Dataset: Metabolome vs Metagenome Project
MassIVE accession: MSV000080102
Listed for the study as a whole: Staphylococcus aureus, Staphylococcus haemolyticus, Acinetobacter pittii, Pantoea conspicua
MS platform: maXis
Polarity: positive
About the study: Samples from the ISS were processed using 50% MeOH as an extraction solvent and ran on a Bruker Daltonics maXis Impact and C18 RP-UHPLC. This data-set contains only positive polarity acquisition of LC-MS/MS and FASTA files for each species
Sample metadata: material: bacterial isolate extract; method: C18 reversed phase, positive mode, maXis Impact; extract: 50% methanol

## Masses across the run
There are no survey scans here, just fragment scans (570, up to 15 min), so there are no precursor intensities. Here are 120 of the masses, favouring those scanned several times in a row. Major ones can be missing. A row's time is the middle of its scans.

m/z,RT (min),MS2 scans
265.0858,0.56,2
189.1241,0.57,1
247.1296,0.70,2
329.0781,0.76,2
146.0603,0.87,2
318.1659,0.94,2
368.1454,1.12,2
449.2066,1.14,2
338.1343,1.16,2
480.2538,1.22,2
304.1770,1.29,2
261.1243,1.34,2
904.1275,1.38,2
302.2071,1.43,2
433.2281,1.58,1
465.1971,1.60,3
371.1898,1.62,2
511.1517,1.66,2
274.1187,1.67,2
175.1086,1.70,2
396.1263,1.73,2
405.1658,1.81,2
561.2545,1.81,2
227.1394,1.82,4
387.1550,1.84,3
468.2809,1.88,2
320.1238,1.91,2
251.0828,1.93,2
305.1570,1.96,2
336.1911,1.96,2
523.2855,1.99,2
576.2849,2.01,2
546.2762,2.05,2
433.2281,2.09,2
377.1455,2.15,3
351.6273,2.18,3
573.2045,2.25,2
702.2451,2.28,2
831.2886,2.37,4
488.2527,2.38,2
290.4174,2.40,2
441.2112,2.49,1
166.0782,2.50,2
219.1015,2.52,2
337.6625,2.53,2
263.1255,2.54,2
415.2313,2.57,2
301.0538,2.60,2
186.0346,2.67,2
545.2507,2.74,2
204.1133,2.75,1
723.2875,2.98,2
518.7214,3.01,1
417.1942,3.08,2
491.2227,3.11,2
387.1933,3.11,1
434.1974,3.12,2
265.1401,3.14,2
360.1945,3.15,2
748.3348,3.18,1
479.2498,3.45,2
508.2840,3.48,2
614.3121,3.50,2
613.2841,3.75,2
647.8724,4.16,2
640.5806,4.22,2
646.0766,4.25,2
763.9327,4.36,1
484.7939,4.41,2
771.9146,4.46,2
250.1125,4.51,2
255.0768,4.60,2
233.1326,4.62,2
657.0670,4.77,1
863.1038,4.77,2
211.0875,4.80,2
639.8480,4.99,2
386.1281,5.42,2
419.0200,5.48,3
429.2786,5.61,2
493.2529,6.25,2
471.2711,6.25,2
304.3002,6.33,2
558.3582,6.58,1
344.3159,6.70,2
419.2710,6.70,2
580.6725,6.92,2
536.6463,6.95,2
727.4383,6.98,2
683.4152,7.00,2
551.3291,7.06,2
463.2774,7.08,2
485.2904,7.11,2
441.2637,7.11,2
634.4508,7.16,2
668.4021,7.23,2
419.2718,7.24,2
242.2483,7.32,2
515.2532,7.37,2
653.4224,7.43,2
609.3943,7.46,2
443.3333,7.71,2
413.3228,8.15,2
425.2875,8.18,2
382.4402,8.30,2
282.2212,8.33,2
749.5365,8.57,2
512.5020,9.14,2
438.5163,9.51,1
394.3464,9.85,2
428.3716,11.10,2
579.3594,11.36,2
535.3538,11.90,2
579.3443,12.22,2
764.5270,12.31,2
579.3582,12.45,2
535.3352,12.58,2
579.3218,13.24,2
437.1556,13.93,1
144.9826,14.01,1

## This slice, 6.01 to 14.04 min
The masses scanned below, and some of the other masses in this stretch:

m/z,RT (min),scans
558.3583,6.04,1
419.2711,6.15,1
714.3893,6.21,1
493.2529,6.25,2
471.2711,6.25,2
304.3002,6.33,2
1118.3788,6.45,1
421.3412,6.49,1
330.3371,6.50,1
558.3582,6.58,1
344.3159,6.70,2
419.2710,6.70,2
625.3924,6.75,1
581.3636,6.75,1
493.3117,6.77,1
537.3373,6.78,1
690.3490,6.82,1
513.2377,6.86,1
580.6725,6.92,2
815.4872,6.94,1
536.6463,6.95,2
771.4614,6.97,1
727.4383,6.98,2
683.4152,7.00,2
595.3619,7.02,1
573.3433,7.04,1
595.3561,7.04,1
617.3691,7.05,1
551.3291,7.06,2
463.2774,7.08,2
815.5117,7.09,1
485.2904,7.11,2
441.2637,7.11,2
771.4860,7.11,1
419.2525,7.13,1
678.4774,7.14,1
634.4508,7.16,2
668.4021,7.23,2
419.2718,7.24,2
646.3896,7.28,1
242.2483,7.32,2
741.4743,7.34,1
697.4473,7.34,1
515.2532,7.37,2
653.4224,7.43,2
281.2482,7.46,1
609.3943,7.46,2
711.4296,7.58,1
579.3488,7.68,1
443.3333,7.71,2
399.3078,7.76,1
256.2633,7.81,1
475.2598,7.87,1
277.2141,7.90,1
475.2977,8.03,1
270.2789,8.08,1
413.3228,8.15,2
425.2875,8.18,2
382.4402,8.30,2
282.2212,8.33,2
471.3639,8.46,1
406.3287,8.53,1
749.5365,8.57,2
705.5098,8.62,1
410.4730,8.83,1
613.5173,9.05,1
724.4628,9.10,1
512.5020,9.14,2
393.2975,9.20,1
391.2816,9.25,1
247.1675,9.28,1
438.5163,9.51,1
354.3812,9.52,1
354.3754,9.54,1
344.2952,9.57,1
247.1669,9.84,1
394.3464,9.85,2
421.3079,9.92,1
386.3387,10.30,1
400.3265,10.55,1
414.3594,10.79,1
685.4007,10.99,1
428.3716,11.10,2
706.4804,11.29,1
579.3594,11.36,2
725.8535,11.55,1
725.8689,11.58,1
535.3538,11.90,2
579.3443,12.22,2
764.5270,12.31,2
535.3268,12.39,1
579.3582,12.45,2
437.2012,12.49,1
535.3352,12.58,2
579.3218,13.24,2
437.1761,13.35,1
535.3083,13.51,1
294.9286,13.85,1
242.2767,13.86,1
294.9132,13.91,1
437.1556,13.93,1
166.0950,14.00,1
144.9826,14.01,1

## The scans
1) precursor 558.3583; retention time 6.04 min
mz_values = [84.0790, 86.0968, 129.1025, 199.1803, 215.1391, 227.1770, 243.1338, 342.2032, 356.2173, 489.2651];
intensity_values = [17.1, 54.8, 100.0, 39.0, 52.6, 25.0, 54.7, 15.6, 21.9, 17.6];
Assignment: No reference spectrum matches. Formula: undetermined. Fragments with one fitting formula: 129.1025 C6H13N2O+, 86.0968 C5H12N+. Often a marker: 86.0968 (leucine or isoleucine immonium); isomers are possible.

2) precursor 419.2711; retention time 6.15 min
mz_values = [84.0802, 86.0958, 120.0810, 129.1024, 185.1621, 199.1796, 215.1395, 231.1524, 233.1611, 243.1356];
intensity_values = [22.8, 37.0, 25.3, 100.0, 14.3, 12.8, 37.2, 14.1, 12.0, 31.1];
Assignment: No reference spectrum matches. Formula: undetermined. Fragments with one fitting formula: 129.1024 C6H13N2O+, 120.0810 C8H10N+, 86.0958 C5H12N+, 84.0802 C5H10N+. Often a marker: 120.0810 (phenylalanine immonium), 86.0958 (leucine or isoleucine immonium), 84.0802 (lysine or pipecolate immonium); isomers are possible.

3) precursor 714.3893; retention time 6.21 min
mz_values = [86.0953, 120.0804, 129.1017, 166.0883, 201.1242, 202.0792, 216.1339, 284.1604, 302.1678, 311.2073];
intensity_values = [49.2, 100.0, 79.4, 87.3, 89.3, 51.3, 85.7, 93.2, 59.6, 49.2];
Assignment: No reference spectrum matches. Formula: undetermined. Fragments with one fitting formula: 120.0804 C8H10N+, 86.0953 C5H12N+. Often a marker: 120.0804 (phenylalanine immonium), 86.0953 (leucine or isoleucine immonium); isomers are possible.

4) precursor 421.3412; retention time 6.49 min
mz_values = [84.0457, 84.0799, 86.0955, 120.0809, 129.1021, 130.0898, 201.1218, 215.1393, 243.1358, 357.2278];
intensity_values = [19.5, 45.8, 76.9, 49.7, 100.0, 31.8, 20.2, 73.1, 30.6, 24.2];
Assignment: Best ion formula, uncertain: C23H46N2NaO3+. This ion alone may not settle the call.
Assigned peaks: 201.1218: C7H18N2NaO3+; 129.1021: C6H13N2O+; 120.0809: C8H10N+; 86.0955: C5H12N+; 84.0799: C5H10N+

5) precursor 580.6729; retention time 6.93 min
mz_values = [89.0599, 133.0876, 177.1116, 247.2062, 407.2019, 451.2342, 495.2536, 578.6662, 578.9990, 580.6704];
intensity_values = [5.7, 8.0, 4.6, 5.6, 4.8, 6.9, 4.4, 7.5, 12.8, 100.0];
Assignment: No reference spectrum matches. Formula: undetermined. Fragments with one fitting formula: 89.0599 C4H9O2+. Often a marker: 89.0599 (polyethylene glycol unit); isomers are possible.

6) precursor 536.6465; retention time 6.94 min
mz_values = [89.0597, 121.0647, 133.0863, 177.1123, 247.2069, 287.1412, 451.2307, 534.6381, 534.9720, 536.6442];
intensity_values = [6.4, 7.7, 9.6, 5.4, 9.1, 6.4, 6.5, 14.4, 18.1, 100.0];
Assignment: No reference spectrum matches. Formula: undetermined. Fragments with one fitting formula: 133.0863 C6H13O3+, 89.0597 C4H9O2+. Often a marker: 133.0863 (polyethylene glycol unit), 89.0597 (polyethylene glycol unit); isomers are possible.

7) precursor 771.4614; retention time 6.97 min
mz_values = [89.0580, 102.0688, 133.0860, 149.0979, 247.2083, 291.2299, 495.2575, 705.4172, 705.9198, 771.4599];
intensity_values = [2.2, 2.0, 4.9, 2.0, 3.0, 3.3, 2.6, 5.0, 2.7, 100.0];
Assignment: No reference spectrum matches. Formula: undetermined. Fragments with one fitting formula: 133.0860 C6H13O3+. Often a marker: 133.0860 (polyethylene glycol unit); isomers are possible.

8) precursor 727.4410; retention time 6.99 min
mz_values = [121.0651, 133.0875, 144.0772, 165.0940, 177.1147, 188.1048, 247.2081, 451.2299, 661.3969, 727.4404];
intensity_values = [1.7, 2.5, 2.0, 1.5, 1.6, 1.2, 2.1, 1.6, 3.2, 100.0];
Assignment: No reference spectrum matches. Formula: undetermined. Fragments with one fitting formula: 121.0651 C8H9O+.

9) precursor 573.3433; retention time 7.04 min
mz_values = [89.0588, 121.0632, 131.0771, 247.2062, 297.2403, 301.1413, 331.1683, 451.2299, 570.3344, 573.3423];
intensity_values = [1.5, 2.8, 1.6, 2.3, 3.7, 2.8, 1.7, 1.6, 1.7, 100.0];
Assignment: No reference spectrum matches. Formula: undetermined. Fragments with one fitting formula: 89.0588 C4H9O2+. Often a marker: 89.0588 (polyethylene glycol unit); isomers are possible.

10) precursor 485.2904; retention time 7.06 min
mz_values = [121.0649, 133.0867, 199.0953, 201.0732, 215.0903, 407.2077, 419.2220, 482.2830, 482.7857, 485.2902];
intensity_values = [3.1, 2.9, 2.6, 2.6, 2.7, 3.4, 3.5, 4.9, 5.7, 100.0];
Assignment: Best ion formula, uncertain: C22H46O9P+. This scan alone may not settle the call.

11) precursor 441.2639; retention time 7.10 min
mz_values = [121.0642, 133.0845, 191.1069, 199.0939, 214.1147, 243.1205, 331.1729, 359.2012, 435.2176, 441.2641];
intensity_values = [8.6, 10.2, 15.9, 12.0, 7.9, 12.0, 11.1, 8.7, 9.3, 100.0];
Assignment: Best ion formula, uncertain: C27H37O5+. This scan alone may not settle the call.

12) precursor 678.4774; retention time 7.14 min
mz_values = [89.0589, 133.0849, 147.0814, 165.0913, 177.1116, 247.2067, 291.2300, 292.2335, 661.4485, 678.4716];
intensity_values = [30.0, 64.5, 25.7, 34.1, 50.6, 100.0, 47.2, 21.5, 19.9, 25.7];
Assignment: C35H68NO11+; most likely C35H64O11 as [M+NH4]+. No structure assigned.
Chance of each structure for C35H64O11 [M+NH4]+: CCCCCCCCCc1ccc(OCCOCCOCCOCCOCCOCCOCCOCCOCCOCCO)cc1, p=0.26; CCCCCCC(C)(C)c1ccc(OCCOCCOCCOCCOCCOCCOCCOCCOCCOCCO)cc1, p=0.16; CC(C)CC(C)CC(C)c1ccc(OCCOCCOCCOCCOCCOCCOCCOCCOCCOCCO)cc1, p=0.04; not listed, p=0.54
Assigned peaks: 678.4716: C35H68NO11+ (precursor); 661.4485: C35H65O11+ (NH3 lost); 291.2300: C19H31O2+; 247.2067: C17H27O+; 177.1116: C8H17O4+; 165.0913: C10H13O2+; 133.0849: C6H13O3+; 89.0589: C4H9O2+

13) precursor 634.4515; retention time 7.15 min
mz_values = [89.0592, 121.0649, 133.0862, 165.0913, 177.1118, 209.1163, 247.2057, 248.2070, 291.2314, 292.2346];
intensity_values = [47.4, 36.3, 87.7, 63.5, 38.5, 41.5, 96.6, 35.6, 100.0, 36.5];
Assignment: Ion formula C33H64NO10+; adduct and structure open.
Assigned peaks: 291.2314: C19H31O2+; 247.2057: C17H27O+; 209.1163: C12H17O3+; 177.1118: C8H17O4+; 165.0913: C10H13O2+; 133.0862: C6H13O3+; 121.0649: C8H9O+; 89.0592: C4H9O2+

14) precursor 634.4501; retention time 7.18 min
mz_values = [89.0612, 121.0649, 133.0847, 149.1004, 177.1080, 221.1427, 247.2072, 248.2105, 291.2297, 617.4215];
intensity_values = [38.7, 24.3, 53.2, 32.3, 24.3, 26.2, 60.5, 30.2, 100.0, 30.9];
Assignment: Ion formula C33H64NO10+; adduct and structure open. Some main peaks are unassigned, so the spectrum may be mixed.

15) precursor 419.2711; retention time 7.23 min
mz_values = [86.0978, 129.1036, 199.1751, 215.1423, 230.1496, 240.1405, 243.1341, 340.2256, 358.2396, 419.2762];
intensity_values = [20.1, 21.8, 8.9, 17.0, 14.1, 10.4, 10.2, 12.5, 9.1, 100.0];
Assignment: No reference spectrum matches. Formula: undetermined.

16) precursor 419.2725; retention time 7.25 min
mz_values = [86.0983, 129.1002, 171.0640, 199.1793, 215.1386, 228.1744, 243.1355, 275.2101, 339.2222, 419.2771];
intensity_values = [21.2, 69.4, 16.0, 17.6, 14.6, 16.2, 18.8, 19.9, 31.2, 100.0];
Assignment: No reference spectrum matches. Formula: undetermined.

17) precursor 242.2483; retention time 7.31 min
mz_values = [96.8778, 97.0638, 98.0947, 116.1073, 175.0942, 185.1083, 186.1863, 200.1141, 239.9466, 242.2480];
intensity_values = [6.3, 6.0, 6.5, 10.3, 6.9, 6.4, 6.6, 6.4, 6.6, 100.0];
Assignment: Best ion formula, uncertain: C15H32NO+.

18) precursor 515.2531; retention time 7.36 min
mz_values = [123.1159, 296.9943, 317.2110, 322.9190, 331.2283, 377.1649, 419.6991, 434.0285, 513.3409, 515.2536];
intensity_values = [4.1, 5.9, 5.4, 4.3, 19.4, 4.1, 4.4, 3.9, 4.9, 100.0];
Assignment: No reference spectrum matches. Formula: undetermined. Fragments with one fitting formula: 123.1159 C9H15+.

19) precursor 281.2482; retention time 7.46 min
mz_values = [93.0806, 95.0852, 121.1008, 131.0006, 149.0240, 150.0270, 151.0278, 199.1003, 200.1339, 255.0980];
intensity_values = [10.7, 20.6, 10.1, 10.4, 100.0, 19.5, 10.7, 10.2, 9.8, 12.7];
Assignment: Best ion formula, uncertain: C18H33O2+. Some main peaks are unassigned, so the spectrum may be mixed.

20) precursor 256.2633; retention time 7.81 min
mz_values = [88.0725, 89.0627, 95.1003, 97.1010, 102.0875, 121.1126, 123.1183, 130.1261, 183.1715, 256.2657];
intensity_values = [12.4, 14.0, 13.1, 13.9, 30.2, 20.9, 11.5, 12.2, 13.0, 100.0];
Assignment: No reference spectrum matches. Formula: undetermined. Fragments with one fitting formula: 97.1010 C7H13+.

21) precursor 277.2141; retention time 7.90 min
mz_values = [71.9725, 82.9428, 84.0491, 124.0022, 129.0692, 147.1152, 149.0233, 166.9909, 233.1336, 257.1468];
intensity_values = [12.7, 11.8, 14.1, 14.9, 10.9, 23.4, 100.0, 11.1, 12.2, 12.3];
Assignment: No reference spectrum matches. Formula: undetermined.

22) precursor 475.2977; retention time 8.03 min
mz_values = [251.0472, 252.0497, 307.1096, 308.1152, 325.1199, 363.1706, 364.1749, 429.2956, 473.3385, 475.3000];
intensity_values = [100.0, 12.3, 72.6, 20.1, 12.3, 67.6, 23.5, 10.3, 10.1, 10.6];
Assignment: Best ion formula, uncertain: C28H44O4P+. Class: Organic phosphoric acids and derivatives.
Chance of each structure for C28H43O4P [M+H]+: bis(4-tert-butylphenyl) 2-ethylhexyl phosphate, CCCCC(CC)COP(=O)(Oc1ccc(C(C)(C)C)cc1)Oc1ccc(C(C)(C)C)cc1, p=0.21; CC(C)(C)CC(C)(C)c1ccc(OP(=O)(O)Oc2ccc(C(C)(C)CC(C)(C)C)cc2)cc1, p=0.18; bis(2,4-ditert-butylphenyl) hydrogen phosphate, CC(C)(C)c1ccc(OP(=O)(O)Oc2ccc(C(C)(C)C)cc2C(C)(C)C)c(C(C)(C)C)c1, p=0.03; not listed, p=0.58
Assigned peaks: 475.3000: C28H44O4P+ (precursor); 363.1706: C20H28O4P+; 307.1096: C16H20O4P+; 251.0472: C12H12O4P+

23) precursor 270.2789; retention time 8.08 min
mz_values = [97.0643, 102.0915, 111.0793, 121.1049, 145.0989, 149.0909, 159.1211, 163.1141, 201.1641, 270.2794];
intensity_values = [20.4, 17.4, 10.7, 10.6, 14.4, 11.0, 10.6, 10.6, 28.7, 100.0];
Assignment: Best ion formula, uncertain: C17H36NO+.

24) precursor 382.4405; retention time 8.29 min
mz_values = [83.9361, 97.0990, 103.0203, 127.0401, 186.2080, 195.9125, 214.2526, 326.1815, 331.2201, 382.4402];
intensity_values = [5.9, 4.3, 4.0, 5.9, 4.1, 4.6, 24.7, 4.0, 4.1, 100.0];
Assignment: Best ion formula, uncertain: C26H56N+.

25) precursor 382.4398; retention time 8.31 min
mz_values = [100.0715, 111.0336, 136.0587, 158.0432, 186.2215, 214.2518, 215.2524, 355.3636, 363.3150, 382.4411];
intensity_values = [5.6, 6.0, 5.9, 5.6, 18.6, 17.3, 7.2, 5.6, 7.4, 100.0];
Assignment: Best ion formula, uncertain: C26H56N+.

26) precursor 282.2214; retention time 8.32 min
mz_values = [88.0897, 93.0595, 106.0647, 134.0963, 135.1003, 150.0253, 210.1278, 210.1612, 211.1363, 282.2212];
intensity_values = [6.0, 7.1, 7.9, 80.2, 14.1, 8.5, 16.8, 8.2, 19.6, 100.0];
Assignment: C20H28N+; most likely C20H27N as [M+H]+. No structure assigned.
Chance of each structure for C20H27N [M+H]+: N-phenyl-4-(2,4,4-trimethylpentan-2-yl)aniline, CC(C)(C)CC(C)(C)c1ccc(Nc2ccccc2)cc1, p=0.31; DBDPA, CC(C)(C)c1ccc(Nc2ccc(C(C)(C)C)cc2)cc1, p=0.18; 4-(2,4-dimethylhexan-2-yl)-N-phenylaniline, CCC(C)CC(C)(C)c1ccc(Nc2ccccc2)cc1, p=0.04; not listed, p=0.47
Assigned peaks: 282.2212: C20H28N+ (precursor); 211.1363: C15H17N+•; 210.1278: C15H16N+ (C5H12 lost); 134.0963: C9H12N+; 106.0647: C7H8N+

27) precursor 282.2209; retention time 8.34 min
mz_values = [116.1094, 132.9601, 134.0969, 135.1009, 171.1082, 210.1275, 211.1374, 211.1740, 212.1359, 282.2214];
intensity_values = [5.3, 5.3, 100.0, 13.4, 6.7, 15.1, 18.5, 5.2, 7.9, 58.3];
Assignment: [M+H]+ of C20H27N; best candidate, uncertain: DBDPA, CC(C)(C)c1ccc(Nc2ccc(C(C)(C)C)cc2)cc1. Class: Benzene and substituted derivatives.
Chance of each structure for C20H27N [M+H]+: DBDPA, CC(C)(C)c1ccc(Nc2ccc(C(C)(C)C)cc2)cc1, p=0.52; N-phenyl-4-(2,4,4-trimethylpentan-2-yl)aniline, CC(C)(C)CC(C)(C)c1ccc(Nc2ccccc2)cc1, p=0.16; not listed, p=0.32
Assigned peaks: 282.2214: C20H28N+ (precursor); 210.1275: C15H16N+ (C5H12 lost); 134.0969: C9H12N+

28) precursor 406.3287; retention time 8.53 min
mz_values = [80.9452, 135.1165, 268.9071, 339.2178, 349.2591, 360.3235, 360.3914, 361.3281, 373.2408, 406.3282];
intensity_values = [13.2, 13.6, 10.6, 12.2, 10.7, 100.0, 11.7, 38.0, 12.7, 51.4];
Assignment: Best ion formula, uncertain: C23H45NNaO3+. This ion alone may not settle the call.
Assigned peaks: 406.3282: C23H45NNaO3+ (precursor); 360.3235: C22H43NNaO+ (CH2O2 lost); 135.1165: C10H15+

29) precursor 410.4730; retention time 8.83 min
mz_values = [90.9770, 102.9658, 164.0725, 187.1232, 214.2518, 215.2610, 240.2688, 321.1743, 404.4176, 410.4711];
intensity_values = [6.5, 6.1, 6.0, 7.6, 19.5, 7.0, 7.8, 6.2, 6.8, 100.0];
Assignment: Best ion formula, uncertain: C28H60N+.

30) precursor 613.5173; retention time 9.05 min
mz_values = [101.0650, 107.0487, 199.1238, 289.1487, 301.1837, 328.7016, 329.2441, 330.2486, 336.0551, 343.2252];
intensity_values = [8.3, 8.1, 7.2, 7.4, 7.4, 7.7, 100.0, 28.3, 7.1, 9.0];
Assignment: Best ion formula, uncertain: C40H69O4+. Some main peaks are unassigned, so the spectrum may be mixed.

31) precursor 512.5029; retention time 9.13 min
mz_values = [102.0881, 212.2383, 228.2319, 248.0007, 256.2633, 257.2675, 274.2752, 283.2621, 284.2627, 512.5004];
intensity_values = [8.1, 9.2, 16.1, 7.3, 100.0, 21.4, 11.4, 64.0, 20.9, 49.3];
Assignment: Ion formula C32H66NO3+; adduct and structure open.
Assigned peaks: 512.5004: C32H66NO3+ (precursor); 283.2621: C18H35O2+; 274.2752: C16H36NO2+; 256.2633: C16H34NO+; 228.2319: C14H30NO+; 212.2383: C14H30N+

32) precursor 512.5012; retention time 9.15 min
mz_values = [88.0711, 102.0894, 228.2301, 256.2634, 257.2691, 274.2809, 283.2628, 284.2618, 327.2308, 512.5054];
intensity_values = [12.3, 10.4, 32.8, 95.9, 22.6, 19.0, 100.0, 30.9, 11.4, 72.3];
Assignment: Ion formula C32H66NO3+; adduct and structure open. This scan alone may not settle the call.
Assigned peaks: 512.5054: C32H66NO3+ (precursor); 283.2628: C18H35O2+; 256.2634: C16H34NO+

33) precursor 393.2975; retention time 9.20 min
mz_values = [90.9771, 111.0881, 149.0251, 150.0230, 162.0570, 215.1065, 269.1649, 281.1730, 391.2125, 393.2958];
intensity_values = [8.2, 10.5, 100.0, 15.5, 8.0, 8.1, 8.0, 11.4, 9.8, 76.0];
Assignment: Best ion formula, uncertain: C22H42NaO4+. The call may need more than this one scan. Some main peaks are unassigned, so the spectrum may be mixed.

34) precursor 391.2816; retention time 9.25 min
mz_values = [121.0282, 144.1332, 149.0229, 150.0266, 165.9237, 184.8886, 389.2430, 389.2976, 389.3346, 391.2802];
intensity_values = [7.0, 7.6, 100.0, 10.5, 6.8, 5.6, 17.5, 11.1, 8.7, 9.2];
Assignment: Best ion formula, uncertain: C22H40NaO4+.

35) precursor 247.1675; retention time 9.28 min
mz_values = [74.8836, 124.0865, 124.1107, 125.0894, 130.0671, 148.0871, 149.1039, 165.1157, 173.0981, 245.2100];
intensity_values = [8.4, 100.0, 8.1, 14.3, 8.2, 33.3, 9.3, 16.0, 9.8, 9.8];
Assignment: Best ion formula, uncertain: C12H19N6+. This scan alone may not settle the call.
Assigned peaks: 148.0871: C8H10N3+ (C4H9N3 lost); 124.0865: C6H10N3+

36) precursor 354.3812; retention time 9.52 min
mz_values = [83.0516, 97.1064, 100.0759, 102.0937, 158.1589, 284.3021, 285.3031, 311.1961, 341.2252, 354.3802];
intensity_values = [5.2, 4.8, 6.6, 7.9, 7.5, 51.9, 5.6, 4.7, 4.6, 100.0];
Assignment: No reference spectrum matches. Formula: undetermined. Fragments with one fitting formula: 100.0759 C5H10NO+.

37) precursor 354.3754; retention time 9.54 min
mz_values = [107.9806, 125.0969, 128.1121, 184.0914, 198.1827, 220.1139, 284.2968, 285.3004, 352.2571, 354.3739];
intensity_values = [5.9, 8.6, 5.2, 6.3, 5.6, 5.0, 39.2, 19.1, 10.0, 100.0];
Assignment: Best ion formula, uncertain: C23H48NO+. This scan alone may not settle the call.

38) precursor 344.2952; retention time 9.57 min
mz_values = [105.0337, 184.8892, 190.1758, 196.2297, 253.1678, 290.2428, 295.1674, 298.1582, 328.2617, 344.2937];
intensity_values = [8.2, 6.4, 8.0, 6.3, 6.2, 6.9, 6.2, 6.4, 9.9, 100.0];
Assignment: Best ion formula, uncertain: C23H38NO+.

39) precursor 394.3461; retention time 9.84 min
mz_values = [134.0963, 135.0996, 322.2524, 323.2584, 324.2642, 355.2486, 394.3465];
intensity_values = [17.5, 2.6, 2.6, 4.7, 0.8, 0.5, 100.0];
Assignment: Likely DODPA, CC(C)(C)CC(C)(C)c1ccc(Nc2ccc(C(C)(C)CC(C)(C)C)cc2)cc1 (C28H43N, [M+H]+). Class: Benzene and substituted derivatives.
Chance of each structure for C28H43N [M+H]+: DODPA, CC(C)(C)CC(C)(C)c1ccc(Nc2ccc(C(C)(C)CC(C)(C)C)cc2)cc1, p=0.71; CCCCCC(C)(C)c1ccc(Nc2ccc(C(C)(C)CCCCC)cc2)cc1, p=0.12; CCC(C)(C)C(C)(C)c1ccc(Nc2ccc(C(C)(C)C(C)(C)CC)cc2)cc1, p=0.04; not listed, p=0.13
Assigned peaks: 394.3465: C28H44N+ (precursor); 323.2584: C23H33N+•; 322.2524: C23H32N+ from *C(C)(C)c1ccc(Nc2ccc(C(C)(C)CC(C)(C)C)cc2)cc1; 134.0963: C9H12N+

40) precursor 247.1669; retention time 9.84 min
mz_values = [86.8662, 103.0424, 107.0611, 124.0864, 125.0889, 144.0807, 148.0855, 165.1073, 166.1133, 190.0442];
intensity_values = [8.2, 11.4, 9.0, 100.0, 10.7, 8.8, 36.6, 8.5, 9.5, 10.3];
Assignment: Best ion formula, uncertain: C12H19N6+. The call may need more than this one scan.
Assigned peaks: 124.0864: C6H10N3+; 107.0611: C6H7N2+; 103.0424: C7H5N+•

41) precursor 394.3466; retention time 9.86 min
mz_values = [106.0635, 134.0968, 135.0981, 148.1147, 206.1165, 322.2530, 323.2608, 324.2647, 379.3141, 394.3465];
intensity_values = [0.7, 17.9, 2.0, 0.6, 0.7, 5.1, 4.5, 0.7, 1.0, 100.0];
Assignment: Likely DODPA, CC(C)(C)CC(C)(C)c1ccc(Nc2ccc(C(C)(C)CC(C)(C)C)cc2)cc1 (C28H43N, [M+H]+). This scan alone may not settle the call.
Chance of each structure for C28H43N [M+H]+: DODPA, CC(C)(C)CC(C)(C)c1ccc(Nc2ccc(C(C)(C)CC(C)(C)C)cc2)cc1, p=0.73; not listed, p=0.27
Assigned peaks: 394.3465: C28H44N+ (precursor); 323.2608: C23H33N+•; 322.2530: C23H32N+ from *C(C)(C)c1ccc(Nc2ccc(C(C)(C)CC(C)(C)C)cc2)cc1; 134.0968: C9H12N+

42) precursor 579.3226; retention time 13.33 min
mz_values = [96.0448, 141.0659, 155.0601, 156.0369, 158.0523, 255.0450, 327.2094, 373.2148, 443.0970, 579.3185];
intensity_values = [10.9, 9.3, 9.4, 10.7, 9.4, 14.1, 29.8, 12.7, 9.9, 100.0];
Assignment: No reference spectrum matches. Formula: undetermined. Fragments with one fitting formula: 96.0448 C5H6NO+.

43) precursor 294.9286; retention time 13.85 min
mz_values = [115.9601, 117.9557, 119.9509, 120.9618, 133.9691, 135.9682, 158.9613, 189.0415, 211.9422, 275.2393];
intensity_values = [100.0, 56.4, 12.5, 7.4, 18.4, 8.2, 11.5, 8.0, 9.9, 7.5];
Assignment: Reads as inorganic or metal-containing ion.

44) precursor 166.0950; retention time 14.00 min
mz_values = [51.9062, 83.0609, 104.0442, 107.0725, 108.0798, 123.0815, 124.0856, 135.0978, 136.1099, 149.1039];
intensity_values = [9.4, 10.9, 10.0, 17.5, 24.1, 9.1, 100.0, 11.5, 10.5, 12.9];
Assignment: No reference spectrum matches. Formula: undetermined. Fragments with one fitting formula: 108.0798 C7H10N+, 83.0609 C4H7N2+.

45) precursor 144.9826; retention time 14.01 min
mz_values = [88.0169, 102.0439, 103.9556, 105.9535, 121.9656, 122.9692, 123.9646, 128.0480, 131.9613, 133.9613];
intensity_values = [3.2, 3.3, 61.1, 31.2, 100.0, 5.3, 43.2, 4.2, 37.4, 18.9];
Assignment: Reads as inorganic or metal-containing ion.

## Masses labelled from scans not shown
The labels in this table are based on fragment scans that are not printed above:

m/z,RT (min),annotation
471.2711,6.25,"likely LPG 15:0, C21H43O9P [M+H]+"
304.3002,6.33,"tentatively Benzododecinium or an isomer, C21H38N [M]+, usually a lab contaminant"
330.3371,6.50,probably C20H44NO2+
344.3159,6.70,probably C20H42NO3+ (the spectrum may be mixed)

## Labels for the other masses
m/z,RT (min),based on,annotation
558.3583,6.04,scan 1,unassigned
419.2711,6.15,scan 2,unassigned
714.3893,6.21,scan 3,unassigned
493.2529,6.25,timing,probably [M+Na]+ of the molecule that gives 471.2711 (likely LPG 15:0)
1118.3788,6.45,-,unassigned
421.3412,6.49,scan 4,tentatively C23H46N2NaO3+
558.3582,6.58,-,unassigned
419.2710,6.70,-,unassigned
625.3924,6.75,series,"likely a PEG-type polymer or detergent, in a series with steps of C2H4O"
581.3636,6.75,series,"likely a PEG-type polymer or detergent, in a series with steps of C2H4O"
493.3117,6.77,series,"likely a PEG-type polymer or detergent, in a series with steps of C2H4O"
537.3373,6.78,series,"likely a PEG-type polymer or detergent, in a series with steps of C2H4O"
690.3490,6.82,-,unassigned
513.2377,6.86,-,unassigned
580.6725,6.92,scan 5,unassigned
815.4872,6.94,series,"likely a PEG-type polymer or detergent, in a series with steps of C2H4O"
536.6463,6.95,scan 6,unassigned
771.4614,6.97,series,"likely a PEG-type polymer or detergent, in a series with steps of C2H4O"
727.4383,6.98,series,"likely a PEG-type polymer or detergent, in a series with steps of C2H4O"
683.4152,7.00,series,"likely a PEG-type polymer or detergent, in a series with steps of C2H4O"
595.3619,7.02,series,"likely a PEG-type polymer or detergent, in a series with steps of C2H4O"
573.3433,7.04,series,"likely a PEG-type polymer or detergent, in a series with steps of C2H4O"
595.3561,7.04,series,"likely a PEG-type polymer or detergent, in a series with steps of C2H4O"
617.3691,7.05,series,"likely a PEG-type polymer or detergent, in a series with steps of C2H4O"
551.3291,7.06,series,"likely a PEG-type polymer or detergent, in a series with steps of C2H4O"
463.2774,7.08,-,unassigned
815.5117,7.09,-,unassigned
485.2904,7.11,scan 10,"tentatively C22H46O9P+, in a PEG-type series, so probably a contaminant"
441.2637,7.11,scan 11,"tentatively C27H37O5+, in a PEG-type series, so probably a contaminant"
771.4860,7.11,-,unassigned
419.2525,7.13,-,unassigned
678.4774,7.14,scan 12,probably C35H64O11 [M+NH4]+
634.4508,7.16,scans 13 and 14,C33H64NO10+
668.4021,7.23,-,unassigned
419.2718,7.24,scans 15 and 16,unassigned
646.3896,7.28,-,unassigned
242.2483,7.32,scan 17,tentatively C15H32NO+
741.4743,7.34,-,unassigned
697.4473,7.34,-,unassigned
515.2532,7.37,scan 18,unassigned
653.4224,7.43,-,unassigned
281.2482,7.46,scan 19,tentatively C18H33O2+ (the spectrum may be mixed)
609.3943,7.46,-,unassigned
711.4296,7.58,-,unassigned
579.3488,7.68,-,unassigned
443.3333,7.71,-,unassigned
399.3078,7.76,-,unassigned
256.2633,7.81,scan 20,unassigned
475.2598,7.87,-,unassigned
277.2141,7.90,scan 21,unassigned
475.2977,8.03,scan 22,tentatively C28H44O4P+
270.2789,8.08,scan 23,tentatively C17H36NO+
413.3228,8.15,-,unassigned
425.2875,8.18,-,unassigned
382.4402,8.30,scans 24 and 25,tentatively C26H56N+
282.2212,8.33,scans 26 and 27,"tentatively DBDPA, C20H27N [M+H]+, usually a lab contaminant"
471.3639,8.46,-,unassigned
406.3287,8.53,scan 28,tentatively C23H45NNaO3+
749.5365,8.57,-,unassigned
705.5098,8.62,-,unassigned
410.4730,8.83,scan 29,tentatively C28H60N+
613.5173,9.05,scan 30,tentatively C40H69O4+ (the spectrum may be mixed)
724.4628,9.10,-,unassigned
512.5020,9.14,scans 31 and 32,C32H66NO3+
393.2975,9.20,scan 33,tentatively C22H42NaO4+ (the spectrum may be mixed)
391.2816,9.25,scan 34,tentatively C22H40NaO4+
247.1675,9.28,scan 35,tentatively C12H19N6+
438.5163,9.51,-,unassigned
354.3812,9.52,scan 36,unassigned
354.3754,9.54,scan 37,tentatively C23H48NO+
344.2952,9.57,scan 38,tentatively C23H38NO+
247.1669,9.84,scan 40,tentatively C12H19N6+
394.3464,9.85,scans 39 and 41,"likely DODPA, C28H43N [M+H]+, usually a lab contaminant"
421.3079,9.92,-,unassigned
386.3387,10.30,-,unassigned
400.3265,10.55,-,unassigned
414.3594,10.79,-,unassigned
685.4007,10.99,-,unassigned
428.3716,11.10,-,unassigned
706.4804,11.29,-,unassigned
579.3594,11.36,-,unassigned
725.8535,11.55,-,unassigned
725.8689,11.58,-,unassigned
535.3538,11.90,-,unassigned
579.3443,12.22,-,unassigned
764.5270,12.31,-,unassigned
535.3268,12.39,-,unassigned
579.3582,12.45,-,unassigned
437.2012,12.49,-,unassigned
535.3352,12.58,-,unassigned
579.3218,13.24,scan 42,unassigned
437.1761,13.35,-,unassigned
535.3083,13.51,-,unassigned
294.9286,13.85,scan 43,probably an inorganic or metal-containing ion
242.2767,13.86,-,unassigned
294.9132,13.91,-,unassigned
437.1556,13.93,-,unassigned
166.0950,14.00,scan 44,unassigned
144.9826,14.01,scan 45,probably an inorganic or metal-containing ion

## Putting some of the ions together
- At 6.25 min, 2 masses probably come from one molecule, likely LPG 15:0 (C21H43O9P): 471.2711 [M+H]+ and 493.2529 [M+Na]+.